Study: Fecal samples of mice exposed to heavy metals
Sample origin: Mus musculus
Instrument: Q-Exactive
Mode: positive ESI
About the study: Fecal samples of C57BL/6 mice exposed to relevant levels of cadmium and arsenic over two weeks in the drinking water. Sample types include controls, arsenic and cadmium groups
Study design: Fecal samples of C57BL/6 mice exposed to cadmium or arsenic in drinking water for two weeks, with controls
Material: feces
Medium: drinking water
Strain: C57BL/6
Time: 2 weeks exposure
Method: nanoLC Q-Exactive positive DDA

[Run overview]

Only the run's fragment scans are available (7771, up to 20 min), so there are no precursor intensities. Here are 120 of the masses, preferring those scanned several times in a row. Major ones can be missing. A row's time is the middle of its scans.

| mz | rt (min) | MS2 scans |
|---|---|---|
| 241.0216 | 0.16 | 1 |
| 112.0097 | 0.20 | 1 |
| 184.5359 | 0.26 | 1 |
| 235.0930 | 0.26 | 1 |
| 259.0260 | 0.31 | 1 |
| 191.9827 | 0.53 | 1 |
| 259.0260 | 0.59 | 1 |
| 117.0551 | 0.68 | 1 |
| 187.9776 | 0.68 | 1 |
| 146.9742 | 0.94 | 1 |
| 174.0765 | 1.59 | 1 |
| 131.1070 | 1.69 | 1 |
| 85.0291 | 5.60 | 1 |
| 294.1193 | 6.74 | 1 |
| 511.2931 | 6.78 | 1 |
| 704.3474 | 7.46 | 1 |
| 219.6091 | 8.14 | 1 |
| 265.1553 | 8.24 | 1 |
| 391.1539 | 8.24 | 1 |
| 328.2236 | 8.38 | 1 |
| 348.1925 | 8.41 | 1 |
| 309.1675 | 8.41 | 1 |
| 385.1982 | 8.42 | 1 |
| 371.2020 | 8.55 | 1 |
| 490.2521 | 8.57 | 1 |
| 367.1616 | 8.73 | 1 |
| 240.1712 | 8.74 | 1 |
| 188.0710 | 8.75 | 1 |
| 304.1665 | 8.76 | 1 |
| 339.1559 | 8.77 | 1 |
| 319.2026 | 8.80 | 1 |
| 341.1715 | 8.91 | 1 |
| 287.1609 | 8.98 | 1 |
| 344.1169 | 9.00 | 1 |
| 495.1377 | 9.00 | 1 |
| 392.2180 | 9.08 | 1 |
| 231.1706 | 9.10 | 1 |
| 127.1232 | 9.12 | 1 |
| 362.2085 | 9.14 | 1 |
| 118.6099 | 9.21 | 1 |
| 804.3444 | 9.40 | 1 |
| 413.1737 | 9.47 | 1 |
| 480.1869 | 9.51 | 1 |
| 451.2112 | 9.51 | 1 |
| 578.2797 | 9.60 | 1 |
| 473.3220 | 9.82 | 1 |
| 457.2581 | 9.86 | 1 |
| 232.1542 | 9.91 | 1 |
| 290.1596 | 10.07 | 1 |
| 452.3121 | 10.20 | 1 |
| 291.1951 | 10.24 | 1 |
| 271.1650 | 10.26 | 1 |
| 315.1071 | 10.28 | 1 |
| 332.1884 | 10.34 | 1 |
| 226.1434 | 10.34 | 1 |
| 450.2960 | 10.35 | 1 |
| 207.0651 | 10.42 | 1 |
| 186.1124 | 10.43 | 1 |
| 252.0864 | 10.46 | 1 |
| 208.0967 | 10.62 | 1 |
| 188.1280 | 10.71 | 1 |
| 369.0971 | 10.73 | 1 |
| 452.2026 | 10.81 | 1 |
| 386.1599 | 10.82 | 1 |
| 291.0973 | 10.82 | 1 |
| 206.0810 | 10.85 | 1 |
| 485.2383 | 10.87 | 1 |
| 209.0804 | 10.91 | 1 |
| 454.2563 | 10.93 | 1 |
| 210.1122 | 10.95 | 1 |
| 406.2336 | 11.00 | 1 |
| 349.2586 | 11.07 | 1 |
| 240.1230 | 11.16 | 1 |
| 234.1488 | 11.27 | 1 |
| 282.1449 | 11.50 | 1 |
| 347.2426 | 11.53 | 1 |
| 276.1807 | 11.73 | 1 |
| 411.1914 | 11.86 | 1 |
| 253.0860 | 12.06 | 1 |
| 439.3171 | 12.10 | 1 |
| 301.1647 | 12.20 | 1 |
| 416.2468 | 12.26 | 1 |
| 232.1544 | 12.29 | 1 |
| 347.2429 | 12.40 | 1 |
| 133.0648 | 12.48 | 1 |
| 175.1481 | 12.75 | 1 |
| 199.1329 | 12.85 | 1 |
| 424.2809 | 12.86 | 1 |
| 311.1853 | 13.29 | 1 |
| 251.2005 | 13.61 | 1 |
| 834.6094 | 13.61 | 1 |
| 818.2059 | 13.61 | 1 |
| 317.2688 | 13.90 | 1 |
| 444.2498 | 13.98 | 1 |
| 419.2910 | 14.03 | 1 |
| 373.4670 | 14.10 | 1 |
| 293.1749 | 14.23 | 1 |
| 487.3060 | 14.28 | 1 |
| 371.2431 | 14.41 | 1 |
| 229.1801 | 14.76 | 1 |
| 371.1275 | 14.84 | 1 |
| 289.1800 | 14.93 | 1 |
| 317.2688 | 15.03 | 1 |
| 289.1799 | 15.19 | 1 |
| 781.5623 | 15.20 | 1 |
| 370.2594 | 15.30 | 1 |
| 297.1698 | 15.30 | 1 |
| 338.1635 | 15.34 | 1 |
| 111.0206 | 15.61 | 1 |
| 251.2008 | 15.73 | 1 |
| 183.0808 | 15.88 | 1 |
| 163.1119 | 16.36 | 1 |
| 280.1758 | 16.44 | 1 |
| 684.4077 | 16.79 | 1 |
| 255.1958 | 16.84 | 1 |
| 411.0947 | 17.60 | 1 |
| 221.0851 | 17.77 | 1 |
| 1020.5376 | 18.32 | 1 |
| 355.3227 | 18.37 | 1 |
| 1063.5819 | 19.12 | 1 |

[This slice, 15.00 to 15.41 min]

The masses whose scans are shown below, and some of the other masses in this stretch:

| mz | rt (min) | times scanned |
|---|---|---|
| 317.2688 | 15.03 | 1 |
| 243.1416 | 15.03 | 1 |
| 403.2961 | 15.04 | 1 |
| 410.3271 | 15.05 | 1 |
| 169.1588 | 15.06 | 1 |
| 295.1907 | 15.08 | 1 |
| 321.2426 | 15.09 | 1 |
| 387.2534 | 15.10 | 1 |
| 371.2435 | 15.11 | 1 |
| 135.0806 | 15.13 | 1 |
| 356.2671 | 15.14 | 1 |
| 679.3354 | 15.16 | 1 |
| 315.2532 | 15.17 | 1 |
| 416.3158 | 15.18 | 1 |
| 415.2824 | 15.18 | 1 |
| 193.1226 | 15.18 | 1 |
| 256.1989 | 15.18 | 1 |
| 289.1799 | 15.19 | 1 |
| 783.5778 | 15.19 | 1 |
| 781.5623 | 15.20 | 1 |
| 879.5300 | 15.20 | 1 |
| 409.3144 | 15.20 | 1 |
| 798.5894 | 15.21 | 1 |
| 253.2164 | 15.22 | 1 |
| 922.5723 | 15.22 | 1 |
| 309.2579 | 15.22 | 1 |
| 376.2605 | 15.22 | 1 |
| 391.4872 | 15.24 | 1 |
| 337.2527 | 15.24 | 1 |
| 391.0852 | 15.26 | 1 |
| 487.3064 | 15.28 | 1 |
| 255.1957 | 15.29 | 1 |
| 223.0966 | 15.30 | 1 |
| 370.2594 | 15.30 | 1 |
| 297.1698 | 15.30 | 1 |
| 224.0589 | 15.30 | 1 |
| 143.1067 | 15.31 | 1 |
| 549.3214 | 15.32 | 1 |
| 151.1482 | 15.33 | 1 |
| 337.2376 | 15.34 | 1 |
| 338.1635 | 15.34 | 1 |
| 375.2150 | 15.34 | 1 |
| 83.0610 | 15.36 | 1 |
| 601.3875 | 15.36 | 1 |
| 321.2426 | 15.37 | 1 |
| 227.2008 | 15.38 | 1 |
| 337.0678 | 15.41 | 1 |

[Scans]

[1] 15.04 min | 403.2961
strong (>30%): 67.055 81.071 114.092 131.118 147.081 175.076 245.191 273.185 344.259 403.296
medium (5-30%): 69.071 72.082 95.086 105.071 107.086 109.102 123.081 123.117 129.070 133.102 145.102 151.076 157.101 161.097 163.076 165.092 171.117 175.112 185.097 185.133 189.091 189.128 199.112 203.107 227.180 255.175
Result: Tentative composition C24H39N2O3+.
Fragment ions:
- 67.055: C5H7+
- 69.071: C5H9+
- 72.082: C4H10N+
- 81.071: C6H9+
- 95.086: C7H11+
- 105.071: C8H9+
- 107.086: C8H11+
- 109.102: C8H13+
- 114.092: C6H12NO+
- 123.081: C8H11O+
- 123.117: C9H15+
- 129.070: C10H9+
- 131.118: C6H15N2O+
- 133.102: C10H13+
- 145.102: C11H13+
- 147.081: C10H11O+
- 151.076: C9H11O2+
- 157.101: C12H13+
- 161.097: C11H13O+
- 163.076: C10H11O2+
- 165.092: C10H13O2+
- 171.117: C13H15+
- 175.076: C11H11O2+
- 175.112: C12H15O+
- 185.097: C13H13O+
- 185.133: C14H17+
- 189.091: C12H13O2+
- 189.128: C13H17O+
- 199.112: C14H15O+
- 203.107: C13H15O2+
- 227.180: C17H23+
- 245.191: C17H25O+
- 255.175: C18H23O+
- 273.185: C18H25O2+
- 344.259: C22H34NO2+ (C2H5NO lost)
- 403.296: C24H39N2O3+ (precursor)

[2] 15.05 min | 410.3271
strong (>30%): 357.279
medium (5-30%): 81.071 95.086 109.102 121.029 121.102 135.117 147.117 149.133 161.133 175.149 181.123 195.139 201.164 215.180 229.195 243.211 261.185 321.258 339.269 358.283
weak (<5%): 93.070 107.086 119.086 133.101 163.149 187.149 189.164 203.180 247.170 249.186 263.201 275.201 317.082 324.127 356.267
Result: [M+NH4]+ of C24H40O4; probably ChenoDeoxyCholic acid, CC(CCC(=O)O)C1CCC2C3C(O)CC4CC(O)CCC4(C)C3CCC12C or a near isomer.
Fragment ions:
- 81.071: C6H9+
- 95.086: C7H11+
- 107.086: C8H11+
- 109.102: C8H13+
- 121.029: C7H5O2+
- 121.102: C9H13+
- 133.101: C10H13+
- 135.117: C10H15+
- 147.117: C11H15+
- 149.133: C11H17+
- 161.133: C12H17+
- 163.149: C12H19+
- 175.149: C13H19+
- 181.123: C11H17O2+
- 189.164: C14H21+
- 195.139: C12H19O2+
- 201.164: C15H21+
- 215.180: C16H23+
- 321.258: C24H33+
- 339.269: C24H35O+
- 357.279: C24H37O2+ (2 H2O + NH3 lost)

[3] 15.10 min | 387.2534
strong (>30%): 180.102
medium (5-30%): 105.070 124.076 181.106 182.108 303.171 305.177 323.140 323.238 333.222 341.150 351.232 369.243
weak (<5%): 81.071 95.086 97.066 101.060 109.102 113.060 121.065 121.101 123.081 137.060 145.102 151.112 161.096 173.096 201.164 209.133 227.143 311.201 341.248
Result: Likely formula C24H34O4 ([M+H]+, ion C24H35O4+). Much of the strong signal is not assigned to this ion.

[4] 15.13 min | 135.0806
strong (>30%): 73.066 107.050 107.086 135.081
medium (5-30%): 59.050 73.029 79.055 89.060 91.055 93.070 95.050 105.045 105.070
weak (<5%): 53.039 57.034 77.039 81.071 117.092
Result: The ion is C9H11O+.
Fragment ions:
- 57.034: C3H5O+ (C6H6 lost)
- 59.050: C3H7O+ (C6H4 lost)
- 77.039: C6H5+ (C3H6O lost)
- 79.055: C6H7+ (C3H4O lost)
- 81.071: C6H9+ (C3H2O lost)
- 91.055: C7H7+ (C2H4O lost)
- 93.070: C7H9+ (C2H2O lost)
- 95.050: C6H7O+ (C3H4 lost)
- 105.070: C8H9+ (CH2O lost)
- 107.050: C7H7O+ (C2H4 lost)
- 107.086: C8H11+ (CO lost)
- 135.081: C9H11O+ (precursor)

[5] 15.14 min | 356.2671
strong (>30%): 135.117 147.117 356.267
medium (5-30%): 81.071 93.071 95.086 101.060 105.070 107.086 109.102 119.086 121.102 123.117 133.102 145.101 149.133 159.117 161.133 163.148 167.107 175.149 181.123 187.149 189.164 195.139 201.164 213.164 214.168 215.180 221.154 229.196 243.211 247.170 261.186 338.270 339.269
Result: Tentative composition C24H35O2+. The selected precursor is its M+1 isotope peak.

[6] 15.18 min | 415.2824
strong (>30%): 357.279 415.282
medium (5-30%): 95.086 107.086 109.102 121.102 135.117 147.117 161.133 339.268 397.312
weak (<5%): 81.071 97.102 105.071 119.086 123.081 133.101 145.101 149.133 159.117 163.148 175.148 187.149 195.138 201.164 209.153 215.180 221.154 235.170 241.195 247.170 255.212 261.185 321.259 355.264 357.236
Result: [M+Na]+ of C24H40O4; probably ChenoDeoxyCholic acid, CC(CCC(=O)O)C1CCC2C3C(O)CC4CC(O)CCC4(C)C3CCC12C or a near isomer. Likely class: Steroids and steroid derivatives.
Fragment ions:
- 81.071: C6H9+
- 95.086: C7H11+
- 97.102: C7H13+
- 105.071: C8H9+
- 107.086: C8H11+
- 109.102: C8H13+
- 119.086: C9H11+
- 121.102: C9H13+
- 123.081: C8H11O+
- 133.101: C10H13+
- 135.117: C10H15+
- 145.101: C11H13+
- 147.117: C11H15+
- 149.133: C11H17+
- 159.117: C12H15+
- 161.133: C12H17+
- 163.148: C12H19+
- 175.148: C13H19+
- 187.149: C14H19+
- 195.138: C12H19O2+
- 201.164: C15H21+
- 209.153: C11H22NaO2+
- 215.180: C16H23+
- 221.154: C14H21O2+
- 235.170: C15H23O2+
- 247.170: C16H23O2+
- 255.212: C19H27+
- 261.185: C17H25O2+
- 321.259: C24H33+
- 415.282: C24H40NaO4+ (precursor)

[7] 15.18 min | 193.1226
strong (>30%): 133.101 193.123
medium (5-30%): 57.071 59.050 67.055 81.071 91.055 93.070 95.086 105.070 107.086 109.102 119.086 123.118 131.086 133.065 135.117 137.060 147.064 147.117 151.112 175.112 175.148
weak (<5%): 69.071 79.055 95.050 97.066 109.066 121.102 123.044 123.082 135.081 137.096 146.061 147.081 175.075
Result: [M+H-H2O]+ of C12H18O3, probably Jasmonic acid, CCC=CCC1C(=O)CCC1CC(=O)O.
Fragment ions:
- 57.071: C4H9+ (*C=CCC)
- 59.050: C3H7O+
- 67.055: C5H7+
- 81.071: C6H9+
- 91.055: C7H7+
- 93.070: C7H9+
- 95.086: C7H11+ (C5H6O2 lost)
- 105.070: C8H9+ (C4H8O2 lost)
- 107.086: C8H11+ (C4H6O2 lost)
- 109.066: C7H9O+ (C5H8O lost)
- 109.102: C8H13+ (C4H4O2 lost)
- 119.086: C9H11+ (C3H6O2 lost)
- 123.118: C9H15+ (C3H2O2 lost)
- 131.086: C10H11+ (C2H6O2 lost)
- 133.065: C9H9O+ (C3H8O lost)
- 133.101: C10H13+ (C2H4O2 lost)
- 135.117: C10H15+ (C2H2O2 lost)
- 137.060: C8H9O2+ (C4H8 lost)
- 147.117: C11H15+ (CH2O2 lost)
- 151.112: C10H15O+ (C2H2O lost)
- 175.112: C12H15O+ (H2O lost)
- 193.123: C12H17O2+ (precursor)
Structure candidates for C12H18O3 [M+H-H2O]+, most likely first:
- Jasmonic acid, CCC=CCC1C(=O)CCC1CC(=O)O, p=0.73
- not listed, p=0.27

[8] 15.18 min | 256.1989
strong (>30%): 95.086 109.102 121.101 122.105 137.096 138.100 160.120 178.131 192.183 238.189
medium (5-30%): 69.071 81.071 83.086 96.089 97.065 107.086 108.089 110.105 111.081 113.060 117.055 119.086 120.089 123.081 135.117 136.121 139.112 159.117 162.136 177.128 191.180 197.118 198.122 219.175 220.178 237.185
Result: Likely formula C15H26O3 ([M+H]+, ion C15H27O3+). The selected precursor is its M+1 isotope peak.

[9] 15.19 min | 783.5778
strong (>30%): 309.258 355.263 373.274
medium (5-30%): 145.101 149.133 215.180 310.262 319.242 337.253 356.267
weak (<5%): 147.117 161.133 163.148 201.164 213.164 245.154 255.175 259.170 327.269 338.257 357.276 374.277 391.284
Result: Tentative composition C48H79O8+. The call may need more than this one scan.
Fragment ions:
- 145.101: C11H13+
- 149.133: C11H17+
- 215.180: C16H23+
- 245.154: C16H21O2+
- 309.258: C23H33+
- 319.242: C24H31+
- 327.269: C23H35O+
- 337.253: C24H33O+
- 355.263: C24H35O2+
- 373.274: C24H37O3+
Structure candidates for C48H78O8 [M+H]+, most likely first:
- CC(CCC(=O)O)C1CCC2C3C(O)CC4CC(OC(=O)CCC(C)C5CCC6C7C(O)CC8CC(O)CCC8(C)C7CC(O)C56C)CCC4(C)C3CCC12C, p=0.20
- CC(CCC(=O)OC1CCC2(C)C(C1)CC(O)C1C2CC(O)C2(C)C(C(C)CCC(=O)O)CCC12)C1CCC2C3CCC4CC(O)CCC4(C)C3CC(O)C12C, p=0.05
- CC(CCC(=O)OC1CCC2(C)C(C1)CC(O)C1C2CC(O)C2(C)C(C(C)CCC(=O)O)CCC12)C1CCC2C3C(O)CC4CC(O)CCC4(C)C3CCC12C, p=0.04
- not listed, p=0.71

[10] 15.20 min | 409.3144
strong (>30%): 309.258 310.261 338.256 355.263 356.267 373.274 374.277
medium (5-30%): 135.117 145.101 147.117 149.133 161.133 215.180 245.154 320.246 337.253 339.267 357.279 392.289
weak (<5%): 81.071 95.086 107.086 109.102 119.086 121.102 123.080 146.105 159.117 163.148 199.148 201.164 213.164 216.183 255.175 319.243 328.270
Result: The ion is C24H42NO4+. The selected precursor is its M+1 isotope peak.

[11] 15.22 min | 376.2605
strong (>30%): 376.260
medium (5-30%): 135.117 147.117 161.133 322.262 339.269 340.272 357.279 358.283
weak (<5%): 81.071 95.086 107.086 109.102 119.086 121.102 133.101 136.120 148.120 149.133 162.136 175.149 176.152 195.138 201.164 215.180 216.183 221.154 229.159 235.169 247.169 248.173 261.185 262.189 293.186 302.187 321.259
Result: Tentative composition C21H34N3O3+. The call may need more than this one scan.
Fragment ions:
- 81.071: C6H9+
- 95.086: C7H11+
- 107.086: C8H11+
- 109.102: C8H13+
- 119.086: C9H11+
- 121.102: C9H13+
- 133.101: C10H13+
- 135.117: C10H15+
- 147.117: C11H15+
- 149.133: C11H17+
- 161.133: C12H17+
- 175.149: C13H19+
- 195.138: C12H19O2+
- 201.164: C15H21+
- 215.180: C16H23+
- 221.154: C14H21O2+
- 229.159: C16H21O+
- 261.185: C17H25O2+
- 293.186: C16H25N2O3+ (C5H9N lost)
- 302.187: C17H24N3O2+ (C4H10O lost)
- 322.262: C19H34N2O2+•
- 376.260: C21H34N3O3+ (precursor)
Structure candidates for C21H33N3O3 [M+H]+, most likely first:
- CC(C)(C)C(=O)Nc1cc(NC(=O)C(C)(C)C)cc(NC(=O)C(C)(C)C)c1, p=0.21
- not listed, p=0.79

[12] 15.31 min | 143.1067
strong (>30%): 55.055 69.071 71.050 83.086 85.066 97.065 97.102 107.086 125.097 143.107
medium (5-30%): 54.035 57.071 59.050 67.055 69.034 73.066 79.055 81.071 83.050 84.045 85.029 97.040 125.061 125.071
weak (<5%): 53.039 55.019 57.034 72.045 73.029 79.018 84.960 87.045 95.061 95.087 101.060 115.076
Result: Likely formula C8H14O2 ([M+H]+, ion C8H15O2+).
Fragment ions:
- 55.019: C3H3O+ (C5H12O lost)
- 55.055: C4H7+ (C4H8O2 lost)
- 57.034: C3H5O+ (C5H10O lost)
- 57.071: C4H9+ (C4H6O2 lost)
- 59.050: C3H7O+ (C5H8O lost)
- 67.055: C5H7+ (C3H8O2 lost)
- 69.034: C4H5O+ (C4H10O lost)
- 69.071: C5H9+ (C3H6O2 lost)
- 71.050: C4H7O+ (C4H8O lost)
- 73.066: C4H9O+ (C4H6O lost)
- 79.055: C6H7+
- 81.071: C6H9+ (C2H6O2 lost)
- 83.050: C5H7O+ (C3H8O lost)
- 83.086: C6H11+ (C2H4O2 lost)
- 85.029: C4H5O2+ (C4H10 lost)
- 85.066: C5H9O+ (C3H6O lost)
- 97.065: C6H9O+ (C2H6O lost)
- 97.102: C7H13+ (CH2O2 lost)
- 107.086: C8H11+ (2 H2O lost)
- 125.097: C8H13O+ (H2O lost)
- 143.107: C8H15O2+ (precursor)

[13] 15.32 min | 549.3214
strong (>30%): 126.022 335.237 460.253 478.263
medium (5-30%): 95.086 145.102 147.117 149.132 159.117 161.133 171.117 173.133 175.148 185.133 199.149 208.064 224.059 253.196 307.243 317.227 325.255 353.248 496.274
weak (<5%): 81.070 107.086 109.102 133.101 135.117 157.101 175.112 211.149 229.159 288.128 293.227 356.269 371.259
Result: Likely formula C26H45NO8S ([M+NH4]+, ion C26H49N2O8S+).
Fragment ions:
- 81.070: C6H9+
- 95.086: C7H11+
- 126.022: C2H8NO3S+
- 145.102: C11H13+
- 147.117: C11H15+
- 149.132: C11H17+
- 159.117: C12H15+
- 161.133: C12H17+
- 171.117: C13H15+
- 173.133: C13H17+
- 175.112: C12H15O+
- 175.148: C13H19+
- 185.133: C14H17+
- 199.149: C15H19+
- 208.064: C7H14NO4S+
- 253.196: C19H25+
- 317.227: C16H33N2O2S+
- 325.255: C23H33O+
- 460.253: C26H38NO4S+
- 478.263: C26H40NO5S+
- 496.274: C26H42NO6S+ (2 H2O + NH3 lost)
Structure candidates for C26H45NO8S [M+NH4]+, most likely first:
- CC(CC(O)C(=O)NCCS(=O)(=O)O)C1CC(O)C2C3C(O)CC4CC(O)CCC4(C)C3CCC12C, p=0.15
- CC(CC(O)C(=O)NCCS(=O)(=O)O)C1CCC2C3C(O)C(O)C4CC(O)CCC4(C)C3CCC12C (in silico), p=0.08
- not listed, p=0.77

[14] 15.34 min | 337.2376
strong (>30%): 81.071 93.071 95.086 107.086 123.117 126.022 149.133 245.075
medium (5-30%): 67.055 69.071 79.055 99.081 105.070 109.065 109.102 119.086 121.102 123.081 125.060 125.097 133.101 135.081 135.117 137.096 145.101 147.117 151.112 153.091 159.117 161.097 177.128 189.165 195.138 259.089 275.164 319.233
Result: Likely formula C20H32O4 ([M+H]+, ion C20H33O4+).
Fragment ions:
- 67.055: C5H7+
- 69.071: C5H9+
- 79.055: C6H7+
- 81.071: C6H9+
- 93.071: C7H9+
- 95.086: C7H11+
- 99.081: C6H11O+
- 105.070: C8H9+
- 107.086: C8H11+
- 109.065: C7H9O+
- 109.102: C8H13+
- 119.086: C9H11+
- 121.102: C9H13+
- 123.081: C8H11O+
- 123.117: C9H15+
- 125.060: C7H9O2+
- 125.097: C8H13O+
- 133.101: C10H13+
- 135.081: C9H11O+
- 135.117: C10H15+
- 137.096: C9H13O+
- 145.101: C11H13+
- 147.117: C11H15+
- 149.133: C11H17+
- 151.112: C10H15O+
- 153.091: C9H13O2+
- 159.117: C12H15+
- 161.097: C11H13O+
- 177.128: C12H17O+
- 189.165: C14H21+
- 195.138: C12H19O2+
- 275.164: C17H23O3+

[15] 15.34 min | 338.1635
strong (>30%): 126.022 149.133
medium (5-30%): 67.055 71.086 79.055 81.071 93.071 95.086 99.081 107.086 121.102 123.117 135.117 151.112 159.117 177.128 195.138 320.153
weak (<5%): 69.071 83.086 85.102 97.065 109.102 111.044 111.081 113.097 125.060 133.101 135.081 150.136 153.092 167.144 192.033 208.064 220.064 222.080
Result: Likely formula C14H27NO6S ([M+H]+, ion C14H28NO6S+).
Fragment ions:
- 67.055: C5H7+
- 69.071: C5H9+
- 71.086: C5H11+
- 79.055: C6H7+
- 81.071: C6H9+
- 93.071: C7H9+
- 95.086: C7H11+
- 97.065: C6H9O+
- 99.081: C6H11O+
- 107.086: C8H11+
- 111.044: C6H7O2+
- 113.097: C7H13O+
- 121.102: C9H13+
- 123.117: C9H15+
- 126.022: C2H8NO3S+
- 135.117: C10H15+
- 149.133: C11H17+
- 151.112: C10H15O+
- 159.117: C12H15+
- 177.128: C12H17O+
- 195.138: C12H19O2+
- 320.153: C14H26NO5S+ (H2O lost)

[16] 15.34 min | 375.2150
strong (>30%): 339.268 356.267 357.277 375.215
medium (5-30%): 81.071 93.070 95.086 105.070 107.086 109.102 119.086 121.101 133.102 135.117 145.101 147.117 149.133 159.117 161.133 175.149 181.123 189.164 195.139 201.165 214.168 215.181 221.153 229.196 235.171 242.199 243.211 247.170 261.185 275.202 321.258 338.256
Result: The ion is C20H32NaO5+. Another ion of the same compound would help confirm this. Much of the strong signal is not assigned to this ion.

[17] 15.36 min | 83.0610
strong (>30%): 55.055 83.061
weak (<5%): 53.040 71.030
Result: Likely formula C4H6N2 ([M+H]+, ion C4H7N2+).

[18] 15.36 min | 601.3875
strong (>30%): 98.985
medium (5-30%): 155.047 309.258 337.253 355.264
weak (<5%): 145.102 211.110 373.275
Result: Candidate ion formulas, none certain: C37H54NaO5+, score 0.14.

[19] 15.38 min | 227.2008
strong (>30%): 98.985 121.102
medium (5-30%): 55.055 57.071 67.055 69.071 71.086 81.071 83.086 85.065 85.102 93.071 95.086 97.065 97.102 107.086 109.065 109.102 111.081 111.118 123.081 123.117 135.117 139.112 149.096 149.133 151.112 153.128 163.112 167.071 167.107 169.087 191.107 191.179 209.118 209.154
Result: Likely formula C14H26O2 ([M+H]+, ion C14H27O2+). Likely class: Fatty Acyls.
Fragment ions:
- 55.055: C4H7+
- 57.071: C4H9+
- 67.055: C5H7+
- 69.071: C5H9+
- 71.086: C5H11+
- 81.071: C6H9+
- 83.086: C6H11+
- 85.065: C5H9O+
- 85.102: C6H13+
- 93.071: C7H9+
- 95.086: C7H11+
- 97.065: C6H9O+
- 97.102: C7H13+
- 107.086: C8H11+
- 109.065: C7H9O+
- 109.102: C8H13+
- 111.081: C7H11O+
- 111.118: C8H15+
- 121.102: C9H13+
- 123.081: C8H11O+
- 123.117: C9H15+
- 139.112: C9H15O+ (C5H12O lost)
- 149.133: C11H17+
- 153.128: C10H17O+ (C4H10O lost)
- 191.179: C14H23+ (2 H2O lost)

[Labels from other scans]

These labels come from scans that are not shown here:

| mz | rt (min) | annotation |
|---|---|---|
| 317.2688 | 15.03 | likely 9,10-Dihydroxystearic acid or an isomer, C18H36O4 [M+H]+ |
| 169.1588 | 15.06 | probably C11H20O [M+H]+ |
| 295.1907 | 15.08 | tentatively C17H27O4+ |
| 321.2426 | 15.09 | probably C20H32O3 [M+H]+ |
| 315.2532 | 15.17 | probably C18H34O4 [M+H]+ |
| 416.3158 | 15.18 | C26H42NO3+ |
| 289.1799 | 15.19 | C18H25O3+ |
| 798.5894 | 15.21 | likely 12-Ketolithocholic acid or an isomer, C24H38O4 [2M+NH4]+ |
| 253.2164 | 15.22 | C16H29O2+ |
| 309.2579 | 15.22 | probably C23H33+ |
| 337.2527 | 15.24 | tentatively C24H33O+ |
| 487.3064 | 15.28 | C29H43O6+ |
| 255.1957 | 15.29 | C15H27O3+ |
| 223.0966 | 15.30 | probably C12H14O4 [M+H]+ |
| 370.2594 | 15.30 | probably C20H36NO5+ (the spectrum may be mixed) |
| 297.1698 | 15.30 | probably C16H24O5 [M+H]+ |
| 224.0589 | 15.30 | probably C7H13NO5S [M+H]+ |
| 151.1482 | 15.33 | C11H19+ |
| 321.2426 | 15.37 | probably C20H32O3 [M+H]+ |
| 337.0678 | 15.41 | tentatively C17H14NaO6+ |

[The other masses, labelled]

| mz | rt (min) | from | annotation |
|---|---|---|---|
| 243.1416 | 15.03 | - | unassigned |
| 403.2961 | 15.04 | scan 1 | tentatively C24H39N2O3+ |
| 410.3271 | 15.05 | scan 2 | likely ChenoDeoxyCholic acid or an isomer, C24H40O4 [M+NH4]+ |
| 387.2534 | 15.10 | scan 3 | probably C24H34O4 [M+H]+ (the spectrum may be mixed) |
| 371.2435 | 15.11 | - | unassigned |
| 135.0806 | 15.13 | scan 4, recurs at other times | C9H11O+ (perhaps background, or a peak's tail) |
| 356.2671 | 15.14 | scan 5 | perhaps an isotope peak of C24H35O2+ |
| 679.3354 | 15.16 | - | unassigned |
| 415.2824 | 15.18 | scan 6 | likely ChenoDeoxyCholic acid or an isomer, C24H40O4 [M+Na]+ |
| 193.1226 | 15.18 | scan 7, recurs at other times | likely Jasmonic acid, C12H18O3 [M+H-H2O]+ (perhaps background, or a peak's tail) |
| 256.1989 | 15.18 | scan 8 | perhaps an isotope peak of C15H27O3+ |
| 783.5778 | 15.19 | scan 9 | tentatively C48H79O8+ |
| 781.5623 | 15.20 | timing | probably [2M+H]+ of the molecule that gives 798.5894 (likely 12-Ketolithocholic acid or an isomer) |
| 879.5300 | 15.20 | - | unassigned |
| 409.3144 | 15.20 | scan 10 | perhaps an isotope peak of C24H42NO4+ |
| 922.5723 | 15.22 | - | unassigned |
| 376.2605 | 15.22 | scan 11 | tentatively C21H34N3O3+ |
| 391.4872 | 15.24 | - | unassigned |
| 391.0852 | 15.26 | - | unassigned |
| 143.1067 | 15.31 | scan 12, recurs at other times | probably C8H14O2 [M+H]+ (perhaps background, or a peak's tail) |
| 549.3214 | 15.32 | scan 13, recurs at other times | probably C26H45NO8S [M+NH4]+ (perhaps background, or a peak's tail) |
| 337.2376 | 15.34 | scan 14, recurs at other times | probably C20H32O4 [M+H]+ (perhaps background, or a peak's tail) |
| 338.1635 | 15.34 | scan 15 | probably C14H27NO6S [M+H]+ |
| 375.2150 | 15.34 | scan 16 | probably C20H32NaO5+ (the spectrum may be mixed) |
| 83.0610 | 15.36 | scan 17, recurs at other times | probably C4H6N2 [M+H]+ (perhaps background, or a peak's tail) |
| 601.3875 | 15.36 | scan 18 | unassigned |
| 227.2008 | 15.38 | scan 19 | probably C14H26O2 [M+H]+ |

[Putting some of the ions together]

- At 15.21 min, 2 masses probably come from one molecule, likely 12-Ketolithocholic acid or an isomer (C24H38O4): 798.5894 [2M+NH4]+ and 781.5623 [2M+H]+.